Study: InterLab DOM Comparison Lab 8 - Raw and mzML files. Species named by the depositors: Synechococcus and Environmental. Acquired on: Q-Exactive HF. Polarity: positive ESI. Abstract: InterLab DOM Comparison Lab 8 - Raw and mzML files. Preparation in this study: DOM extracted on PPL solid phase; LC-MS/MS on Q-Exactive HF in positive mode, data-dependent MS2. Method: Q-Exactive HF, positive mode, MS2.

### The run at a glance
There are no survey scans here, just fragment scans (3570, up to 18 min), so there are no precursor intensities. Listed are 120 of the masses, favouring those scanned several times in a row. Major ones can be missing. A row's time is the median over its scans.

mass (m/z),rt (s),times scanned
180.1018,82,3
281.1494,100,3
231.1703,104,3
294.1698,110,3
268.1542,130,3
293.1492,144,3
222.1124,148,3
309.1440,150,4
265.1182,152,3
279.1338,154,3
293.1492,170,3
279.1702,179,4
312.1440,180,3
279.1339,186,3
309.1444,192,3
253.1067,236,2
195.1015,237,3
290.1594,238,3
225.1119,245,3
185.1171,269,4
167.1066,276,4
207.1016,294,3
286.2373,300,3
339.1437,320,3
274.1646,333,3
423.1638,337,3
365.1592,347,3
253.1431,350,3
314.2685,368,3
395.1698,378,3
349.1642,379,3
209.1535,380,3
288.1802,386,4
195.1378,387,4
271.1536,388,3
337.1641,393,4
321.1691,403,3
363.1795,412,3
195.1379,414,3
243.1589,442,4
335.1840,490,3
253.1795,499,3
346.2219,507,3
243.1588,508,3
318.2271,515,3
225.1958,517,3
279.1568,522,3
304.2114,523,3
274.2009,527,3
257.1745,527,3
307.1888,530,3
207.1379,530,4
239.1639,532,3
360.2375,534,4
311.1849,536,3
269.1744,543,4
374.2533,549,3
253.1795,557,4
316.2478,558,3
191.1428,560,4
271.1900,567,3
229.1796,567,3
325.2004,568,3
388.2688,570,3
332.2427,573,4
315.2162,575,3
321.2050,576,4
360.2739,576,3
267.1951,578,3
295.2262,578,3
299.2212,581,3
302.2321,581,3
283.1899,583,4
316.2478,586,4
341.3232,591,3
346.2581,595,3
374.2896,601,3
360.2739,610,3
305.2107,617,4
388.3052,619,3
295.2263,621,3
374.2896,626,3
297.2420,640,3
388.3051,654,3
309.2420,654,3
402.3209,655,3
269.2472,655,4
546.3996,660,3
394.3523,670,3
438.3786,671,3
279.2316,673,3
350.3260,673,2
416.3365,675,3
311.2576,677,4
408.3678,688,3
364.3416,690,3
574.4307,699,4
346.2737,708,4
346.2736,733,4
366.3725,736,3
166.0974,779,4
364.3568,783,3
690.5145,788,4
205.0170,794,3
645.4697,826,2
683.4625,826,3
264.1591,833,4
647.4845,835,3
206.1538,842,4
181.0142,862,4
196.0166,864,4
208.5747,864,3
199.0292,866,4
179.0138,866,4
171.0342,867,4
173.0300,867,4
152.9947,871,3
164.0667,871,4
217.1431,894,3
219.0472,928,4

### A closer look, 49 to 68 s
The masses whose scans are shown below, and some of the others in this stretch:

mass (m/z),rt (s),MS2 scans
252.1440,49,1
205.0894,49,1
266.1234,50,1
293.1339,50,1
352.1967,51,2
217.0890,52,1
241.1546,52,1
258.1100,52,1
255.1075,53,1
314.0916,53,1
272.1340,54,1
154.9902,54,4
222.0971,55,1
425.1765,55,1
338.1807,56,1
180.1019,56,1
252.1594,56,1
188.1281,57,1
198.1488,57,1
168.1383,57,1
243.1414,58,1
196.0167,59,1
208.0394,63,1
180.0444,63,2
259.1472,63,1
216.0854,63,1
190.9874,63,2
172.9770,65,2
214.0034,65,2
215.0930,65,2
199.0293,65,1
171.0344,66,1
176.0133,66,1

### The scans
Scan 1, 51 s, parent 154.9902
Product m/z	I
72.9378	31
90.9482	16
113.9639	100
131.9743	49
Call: Reads as inorganic or metal-containing ion.

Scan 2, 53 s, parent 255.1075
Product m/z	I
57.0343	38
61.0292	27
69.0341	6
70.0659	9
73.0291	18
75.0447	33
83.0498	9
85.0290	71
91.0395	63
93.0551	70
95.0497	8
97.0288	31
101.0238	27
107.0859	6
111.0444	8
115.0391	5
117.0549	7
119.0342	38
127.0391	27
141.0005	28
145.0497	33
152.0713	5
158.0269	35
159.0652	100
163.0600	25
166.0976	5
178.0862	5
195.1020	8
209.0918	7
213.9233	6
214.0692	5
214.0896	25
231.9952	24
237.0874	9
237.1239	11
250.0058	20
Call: Ion C9H19O8+, likely [M+H]+ of C9H18O8; structure open.
Candidates for C9H18O8 [M+H]+, with the chance of each: OCC(O)COC1OC(CO)C(O)C(O)C1O: 0.14 | 2-(alpha-galactosyl)glycerol, OCC(CO)OC1OC(CO)C(O)C(O)C1O: 0.13 | none of these: 0.73
Peaks: m/z 163.0600 C6H11O5+ loss of C3H8O3 | m/z 159.0652 C7H11O4+ | m/z 145.0497 C6H9O4+ | m/z 127.0391 C6H7O3+ | m/z 119.0342 C4H7O4+ | m/z 117.0549 C5H9O3+ | m/z 115.0391 C5H7O3+ | m/z 111.0444 C6H7O2+ | m/z 107.0859 C8H11+ | m/z 101.0238 C4H5O3+ | m/z 97.0288 C5H5O2+ | m/z 95.0497 C6H7O+ | m/z 93.0551 C3H9O3+ | m/z 91.0395 C3H7O3+ | m/z 85.0290 C4H5O2+ | m/z 83.0498 C5H7O+ | m/z 75.0447 C3H7O2+ | m/z 73.0291 C3H5O2+ | m/z 69.0341 C4H5O+ | m/z 61.0292 C2H5O2+ | m/z 57.0343 C3H5O+

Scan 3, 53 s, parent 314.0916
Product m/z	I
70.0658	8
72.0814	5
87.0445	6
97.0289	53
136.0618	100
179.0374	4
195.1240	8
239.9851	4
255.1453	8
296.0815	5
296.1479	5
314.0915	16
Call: Tentatively 5'-Deoxy-5'-(methylsulfinyl)adenosine, C[S+]([O-])CC1OC(n2cnc3c(N)ncnc32)C(O)C1O (C11H15N5O4S, [M+H]+).
Candidates for C11H15N5O4S [M+H]+, with the chance of each: 5'-Deoxy-5'-(methylsulfinyl)adenosine, C[S+]([O-])CC1OC(n2cnc3c(N)ncnc32)C(O)C1O: 0.68 | none of these: 0.32
Peaks: m/z 314.0915 C11H16N5O4S+ (precursor) | m/z 296.0815 C11H14N5O3S+ loss of H2O | m/z 195.1240 C9H15N4O+ | m/z 179.0374 C6H11O4S+ | m/z 136.0618 C5H6N5+ | m/z 97.0289 C5H5O2+ | m/z 87.0445 C4H7O2+ | m/z 72.0814 C4H10N+ | m/z 70.0658 C4H8N+

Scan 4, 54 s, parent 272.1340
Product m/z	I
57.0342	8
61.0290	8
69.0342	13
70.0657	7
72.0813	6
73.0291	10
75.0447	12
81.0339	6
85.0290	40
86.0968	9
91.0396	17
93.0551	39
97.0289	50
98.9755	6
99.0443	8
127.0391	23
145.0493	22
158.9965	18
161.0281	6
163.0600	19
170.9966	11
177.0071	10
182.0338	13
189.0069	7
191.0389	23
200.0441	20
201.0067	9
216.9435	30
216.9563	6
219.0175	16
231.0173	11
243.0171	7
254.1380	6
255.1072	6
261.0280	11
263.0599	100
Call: Elutes with scan 2, and together they fit one molecule, C9H18O8, as [M+H]+ there and [M+NH4]+ here. That would make the ion C9H22NO8+.

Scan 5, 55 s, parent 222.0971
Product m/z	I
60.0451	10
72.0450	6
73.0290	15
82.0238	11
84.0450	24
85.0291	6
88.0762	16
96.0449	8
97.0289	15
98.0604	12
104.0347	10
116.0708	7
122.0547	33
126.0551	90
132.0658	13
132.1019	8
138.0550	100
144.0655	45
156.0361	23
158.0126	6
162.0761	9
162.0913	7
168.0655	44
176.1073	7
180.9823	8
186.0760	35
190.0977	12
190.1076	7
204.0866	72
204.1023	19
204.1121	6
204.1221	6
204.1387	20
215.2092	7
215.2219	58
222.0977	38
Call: Ion C8H16NO6+, likely [M+H]+ of C8H15NO6; structure open.
Peaks: m/z 222.0977 C8H16NO6+ (precursor) | m/z 204.0866 C8H14NO5+ loss of H2O | m/z 186.0760 C8H12NO4+ loss of 2 H2O | m/z 168.0655 C8H10NO3+ loss of 3 H2O | m/z 162.0761 C6H12NO4+ loss of C2H4O2 | m/z 144.0655 C6H10NO3+ loss of C2H6O3 | m/z 138.0550 C7H8NO2+ | m/z 132.1019 C6H14NO2+ loss of C2H2O4 | m/z 132.0658 C5H10NO3+ loss of C3H6O3 | m/z 126.0551 C6H8NO2+ | m/z 116.0708 C5H10NO2+ | m/z 104.0347 C3H6NO3+ | m/z 98.0604 C5H8NO+ | m/z 97.0289 C5H5O2+ | m/z 96.0449 C5H6NO+ | m/z 88.0762 C4H10NO+ | m/z 85.0291 C4H5O2+ | m/z 84.0450 C4H6NO+ | m/z 73.0290 C3H5O2+ | m/z 72.0450 C3H6NO+ | m/z 60.0451 C2H6NO+

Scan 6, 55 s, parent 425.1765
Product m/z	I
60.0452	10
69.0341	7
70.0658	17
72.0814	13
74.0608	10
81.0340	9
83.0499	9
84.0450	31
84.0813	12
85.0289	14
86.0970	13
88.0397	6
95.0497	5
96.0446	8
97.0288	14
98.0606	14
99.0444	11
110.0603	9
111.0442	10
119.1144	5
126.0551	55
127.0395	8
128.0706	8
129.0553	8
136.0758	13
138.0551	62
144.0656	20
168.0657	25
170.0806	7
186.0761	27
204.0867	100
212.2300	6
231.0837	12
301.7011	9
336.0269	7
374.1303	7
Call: [M+H]+ of C16H28N2O11; a weak lead is NAGOS-2, CC(=O)NC1C(O)OC(CO)C(OC2OC(CO)C(O)C(O)C2NC(C)=O)C1O or something close to it. Likely class: Organooxygen compounds.
Candidates for C16H28N2O11 [M+H]+, with the chance of each: NAGOS-2, CC(=O)NC1C(O)OC(CO)C(OC2OC(CO)C(O)C(O)C2NC(C)=O)C1O: 0.35 | GlcpNAc-(1->3)-GalpNAc, CC(=O)NC1C(OC2C(O)C(CO)OC(O)C2NC(C)=O)OC(CO)C(O)C1O: 0.20 | CC(=O)NC1C(O)OC(COC2OC(CO)C(O)C(O)C2NC(C)=O)C(O)C1O: 0.05 | alpha-GalpNAc-(1->3)-GalfNAc, CC(=O)NC1C(OC2C(NC(C)=O)C(O)OC2C(O)CO)OC(CO)C(O)C1O: 0.04 | none of these: 0.36
Peaks: m/z 204.0867 C8H14NO5+ | m/z 186.0761 C8H12NO4+ | m/z 170.0806 C8H12NO3+ | m/z 168.0657 C8H10NO3+ | m/z 144.0656 C6H10NO3+ | m/z 138.0551 C7H8NO2+ | m/z 136.0758 C8H10NO+ | m/z 129.0553 C6H9O3+ | m/z 128.0706 C6H10NO2+ | m/z 127.0395 C6H7O3+ | m/z 126.0551 C6H8NO2+ | m/z 111.0442 C6H7O2+ | m/z 110.0603 C6H8NO+ | m/z 99.0444 C5H7O2+ | m/z 98.0606 C5H8NO+ | m/z 97.0288 C5H5O2+ | m/z 96.0446 C5H6NO+ | m/z 95.0497 C6H7O+ | m/z 88.0397 C3H6NO2+ | m/z 86.0970 C5H12N+ | m/z 85.0289 C4H5O2+ | m/z 84.0813 C5H10N+ | m/z 84.0450 C4H6NO+ | m/z 83.0499 C5H7O+ | m/z 81.0340 C5H5O+ | m/z 74.0608 C3H8NO+ | m/z 72.0814 C4H10N+ | m/z 70.0658 C4H8N+ | m/z 69.0341 C4H5O+ | m/z 60.0452 C2H6NO+

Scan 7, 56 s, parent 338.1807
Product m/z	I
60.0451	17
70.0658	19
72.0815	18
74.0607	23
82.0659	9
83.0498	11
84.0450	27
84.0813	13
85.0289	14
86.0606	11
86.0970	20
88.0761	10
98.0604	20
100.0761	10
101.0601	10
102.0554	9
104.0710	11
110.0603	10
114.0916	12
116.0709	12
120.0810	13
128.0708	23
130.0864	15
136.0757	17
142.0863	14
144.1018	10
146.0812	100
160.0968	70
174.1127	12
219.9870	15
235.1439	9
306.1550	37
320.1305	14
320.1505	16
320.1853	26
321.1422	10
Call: Ion C14H28NO8+, likely [M+H]+ of C14H27NO8; structure open. Likely class: Organooxygen compounds.
Peaks: m/z 306.1550 C13H24NO7+ loss of CH4O | m/z 174.1127 C8H16NO3+ | m/z 160.0968 C7H14NO3+ | m/z 146.0812 C6H12NO3+ | m/z 144.1018 C7H14NO2+ | m/z 142.0863 C7H12NO2+ | m/z 136.0757 C8H10NO+ | m/z 130.0864 C6H12NO2+ | m/z 128.0708 C6H10NO2+ | m/z 120.0810 C8H10N+ | m/z 116.0709 C5H10NO2+ | m/z 114.0916 C6H12NO+ | m/z 110.0603 C6H8NO+ | m/z 104.0710 C4H10NO2+ | m/z 102.0554 C4H8NO2+ | m/z 101.0601 C5H9O2+ | m/z 100.0761 C5H10NO+ | m/z 98.0604 C5H8NO+ | m/z 88.0761 C4H10NO+ | m/z 86.0970 C5H12N+ | m/z 86.0606 C4H8NO+ | m/z 85.0289 C4H5O2+ | m/z 84.0813 C5H10N+ | m/z 84.0450 C4H6NO+ | m/z 83.0498 C5H7O+ | m/z 82.0659 C5H8N+ | m/z 74.0607 C3H8NO+ | m/z 72.0815 C4H10N+ | m/z 70.0658 C4H8N+ | m/z 60.0451 C2H6NO+

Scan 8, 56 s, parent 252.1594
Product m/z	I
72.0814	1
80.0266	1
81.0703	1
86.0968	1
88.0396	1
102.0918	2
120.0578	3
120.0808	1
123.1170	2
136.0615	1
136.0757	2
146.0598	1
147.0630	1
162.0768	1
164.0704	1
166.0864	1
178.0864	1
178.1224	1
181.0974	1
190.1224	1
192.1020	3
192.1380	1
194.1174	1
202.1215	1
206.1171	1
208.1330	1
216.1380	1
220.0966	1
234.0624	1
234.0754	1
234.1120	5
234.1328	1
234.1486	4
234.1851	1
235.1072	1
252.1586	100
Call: Ion formula probably C14H22NO3+.
Candidates for C14H21NO3 [M+H]+, with the chance of each: CC(C)NC1CCc2c(ccc(O)c2CO)C1O: 0.10 | none of these: 0.90
Peaks: m/z 252.1586 C14H22NO3+ (precursor) | m/z 234.1486 C14H20NO2+ loss of H2O | m/z 216.1380 C14H18NO+ loss of 2 H2O | m/z 208.1330 C12H18NO2+ loss of C2H4O | m/z 206.1171 C12H16NO2+ loss of C2H6O | m/z 194.1174 C11H16NO2+ loss of C3H6O | m/z 192.1380 C12H18NO+ loss of C2H4O2 | m/z 192.1020 C11H14NO2+ loss of C3H8O | m/z 190.1224 C12H16NO+ loss of C2H6O2 | m/z 178.1224 C11H16NO+ loss of C3H6O2 | m/z 178.0864 C10H12NO2+ loss of C4H10O | m/z 166.0864 C9H12NO2+ loss of C5H10O | m/z 164.0704 C9H10NO2+ loss of C5H12O | m/z 136.0757 C8H10NO+ | m/z 123.1170 C9H15+ | m/z 120.0808 C8H10N+ | m/z 120.0578 C8H8O+• | m/z 102.0918 C5H12NO+ | m/z 88.0396 C3H6NO2+ | m/z 86.0968 C5H12N+ | m/z 81.0703 C6H9+ | m/z 80.0266 C5H4O+• | m/z 72.0814 C4H10N+

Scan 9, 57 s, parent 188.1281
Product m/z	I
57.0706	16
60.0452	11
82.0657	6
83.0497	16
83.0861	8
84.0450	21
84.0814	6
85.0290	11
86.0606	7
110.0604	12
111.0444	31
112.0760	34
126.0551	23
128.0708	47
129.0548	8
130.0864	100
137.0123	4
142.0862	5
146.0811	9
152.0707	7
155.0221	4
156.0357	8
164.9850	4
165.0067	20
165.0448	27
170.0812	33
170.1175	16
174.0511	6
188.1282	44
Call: Ion C9H18NO3+, likely [M+H]+ of C9H17NO3; structure open.
Candidates for C9H17NO3 [M+H]+, with the chance of each: CC(=O)CC(C)NCCCC(=O)O: 0.35 | CC(=O)CC(C)NC(C)(C)C(=O)O: 0.11 | none of these: 0.54
Peaks: m/z 188.1282 C9H18NO3+ (precursor) | m/z 170.1175 C9H16NO2+ loss of H2O | m/z 146.0811 C6H12NO3+ loss of C3H6 | m/z 142.0862 C7H12NO2+ loss of C2H6O | m/z 130.0864 C6H12NO2+ loss of C3H6O | m/z 129.0548 C6H9O3+ loss of C3H9N | m/z 128.0708 C6H10NO2+ loss of C3H8O | m/z 126.0551 C6H8NO2+ | m/z 112.0760 C6H10NO+ loss of C3H8O2 | m/z 111.0444 C6H7O2+ | m/z 110.0604 C6H8NO+ | m/z 86.0606 C4H8NO+ | m/z 85.0290 C4H5O2+ | m/z 84.0814 C5H10N+ | m/z 84.0450 C4H6NO+ | m/z 83.0861 C6H11+ | m/z 83.0497 C5H7O+ | m/z 82.0657 C5H8N+ | m/z 60.0452 C2H6NO+ | m/z 57.0706 C4H9+

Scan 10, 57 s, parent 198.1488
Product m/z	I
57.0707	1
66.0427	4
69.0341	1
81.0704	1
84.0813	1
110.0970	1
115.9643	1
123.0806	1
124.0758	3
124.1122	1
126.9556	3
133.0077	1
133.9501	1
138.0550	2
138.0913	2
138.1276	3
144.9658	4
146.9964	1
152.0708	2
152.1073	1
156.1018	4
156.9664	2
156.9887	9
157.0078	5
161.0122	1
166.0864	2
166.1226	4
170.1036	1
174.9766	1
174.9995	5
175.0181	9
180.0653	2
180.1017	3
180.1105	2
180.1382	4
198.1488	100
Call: Ion formula probably C11H20NO2+. The call may need more than this one scan.

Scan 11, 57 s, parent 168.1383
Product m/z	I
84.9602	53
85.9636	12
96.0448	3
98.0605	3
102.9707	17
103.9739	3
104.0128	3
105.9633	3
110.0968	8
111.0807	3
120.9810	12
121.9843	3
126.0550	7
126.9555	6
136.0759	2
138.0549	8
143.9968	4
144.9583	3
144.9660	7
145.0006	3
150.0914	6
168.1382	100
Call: Ion formula probably C10H18NO+. The call may need more than this one scan.

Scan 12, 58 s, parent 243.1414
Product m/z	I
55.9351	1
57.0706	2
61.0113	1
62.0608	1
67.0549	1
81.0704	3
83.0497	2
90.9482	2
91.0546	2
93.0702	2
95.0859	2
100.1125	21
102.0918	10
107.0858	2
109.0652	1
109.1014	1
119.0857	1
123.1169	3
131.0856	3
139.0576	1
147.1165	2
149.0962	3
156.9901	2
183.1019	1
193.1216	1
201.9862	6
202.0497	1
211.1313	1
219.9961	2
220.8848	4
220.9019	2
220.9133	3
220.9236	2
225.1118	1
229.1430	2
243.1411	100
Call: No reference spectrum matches. No confident formula. Fragments with one fitting formula: 123.1169 C9H15+, 109.1014 C8H13+, 109.0652 C7H9O+, 107.0858 C8H11+, 102.0918 C5H12NO+, 95.0859 C7H11+, 93.0702 C7H9+, 83.0497 C5H7O+, 81.0704 C6H9+.

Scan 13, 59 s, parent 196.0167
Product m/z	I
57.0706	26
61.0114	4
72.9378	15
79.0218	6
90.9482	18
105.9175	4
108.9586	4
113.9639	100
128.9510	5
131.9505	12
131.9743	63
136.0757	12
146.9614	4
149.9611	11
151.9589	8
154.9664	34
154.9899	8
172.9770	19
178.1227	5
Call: Reads as inorganic or metal-containing ion.

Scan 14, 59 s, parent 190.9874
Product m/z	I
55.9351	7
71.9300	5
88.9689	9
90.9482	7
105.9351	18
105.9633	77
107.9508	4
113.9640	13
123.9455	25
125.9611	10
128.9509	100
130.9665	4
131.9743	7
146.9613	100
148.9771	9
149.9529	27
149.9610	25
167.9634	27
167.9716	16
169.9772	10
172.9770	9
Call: Reads as inorganic or metal-containing ion.

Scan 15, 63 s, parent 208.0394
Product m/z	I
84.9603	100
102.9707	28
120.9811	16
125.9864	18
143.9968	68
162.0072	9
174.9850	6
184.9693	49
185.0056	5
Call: Likely calcium adduct ion: CaC7H10N3O2+.

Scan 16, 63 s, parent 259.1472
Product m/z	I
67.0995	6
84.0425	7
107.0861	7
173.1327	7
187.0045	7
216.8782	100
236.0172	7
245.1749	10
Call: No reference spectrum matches. No confident formula. Fragments with one fitting formula: 107.0861 C8H11+.

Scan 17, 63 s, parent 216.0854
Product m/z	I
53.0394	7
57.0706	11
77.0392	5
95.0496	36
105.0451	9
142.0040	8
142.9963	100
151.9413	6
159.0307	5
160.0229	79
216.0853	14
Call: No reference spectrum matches. No confident formula. Mass differences fit C4H8 to 160.0229. Fragments with one fitting formula: 105.0451 C6H5N2+, 95.0496 C6H7O+.

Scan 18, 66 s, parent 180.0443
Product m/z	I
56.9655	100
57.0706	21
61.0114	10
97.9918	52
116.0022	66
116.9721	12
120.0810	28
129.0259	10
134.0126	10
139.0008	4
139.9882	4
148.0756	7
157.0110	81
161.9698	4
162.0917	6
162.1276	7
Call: Likely calcium adduct ion: CaC6H10N3O+.

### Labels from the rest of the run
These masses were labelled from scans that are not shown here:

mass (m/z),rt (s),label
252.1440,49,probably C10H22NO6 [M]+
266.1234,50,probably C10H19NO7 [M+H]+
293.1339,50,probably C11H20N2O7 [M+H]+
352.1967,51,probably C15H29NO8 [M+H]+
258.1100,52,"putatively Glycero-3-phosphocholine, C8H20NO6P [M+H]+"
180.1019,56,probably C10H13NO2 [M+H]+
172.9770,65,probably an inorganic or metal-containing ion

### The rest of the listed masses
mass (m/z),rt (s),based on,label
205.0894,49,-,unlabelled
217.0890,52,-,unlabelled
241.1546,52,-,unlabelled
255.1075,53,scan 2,probably C9H18O8 [M+H]+
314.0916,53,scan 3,"tentatively 5'-Deoxy-5'-(methylsulfinyl)adenosine, C11H15N5O4S [M+H]+"
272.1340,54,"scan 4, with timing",probably [M+NH4]+ of the molecule that gives 255.1075 (C9H18O8)
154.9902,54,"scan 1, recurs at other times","probably an inorganic or metal-containing ion (perhaps background, or a peak's tail)"
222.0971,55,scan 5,probably C8H15NO6 [M+H]+
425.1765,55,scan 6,"tentatively NAGOS-2 or an isomer, C16H28N2O11 [M+H]+"
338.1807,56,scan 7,probably C14H27NO8 [M+H]+
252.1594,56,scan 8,tentatively C14H22NO3+
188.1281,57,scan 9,probably C9H17NO3 [M+H]+
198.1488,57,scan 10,tentatively C11H20NO2+
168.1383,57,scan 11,tentatively C10H18NO+
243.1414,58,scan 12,unlabelled
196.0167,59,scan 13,probably an inorganic or metal-containing ion
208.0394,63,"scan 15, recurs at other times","probably a calcium adduct ion (perhaps background, or a peak's tail)"
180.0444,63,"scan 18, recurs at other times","probably a calcium adduct ion (perhaps background, or a peak's tail)"
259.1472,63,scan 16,unlabelled
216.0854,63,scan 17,unlabelled
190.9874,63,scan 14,probably an inorganic or metal-containing ion
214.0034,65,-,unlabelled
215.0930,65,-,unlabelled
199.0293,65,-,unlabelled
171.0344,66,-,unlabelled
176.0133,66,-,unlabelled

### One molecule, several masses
- At 53 s, 2 masses probably come from one molecule, C9H18O8: 255.1075 [M+H]+ and 272.1340 [M+NH4]+.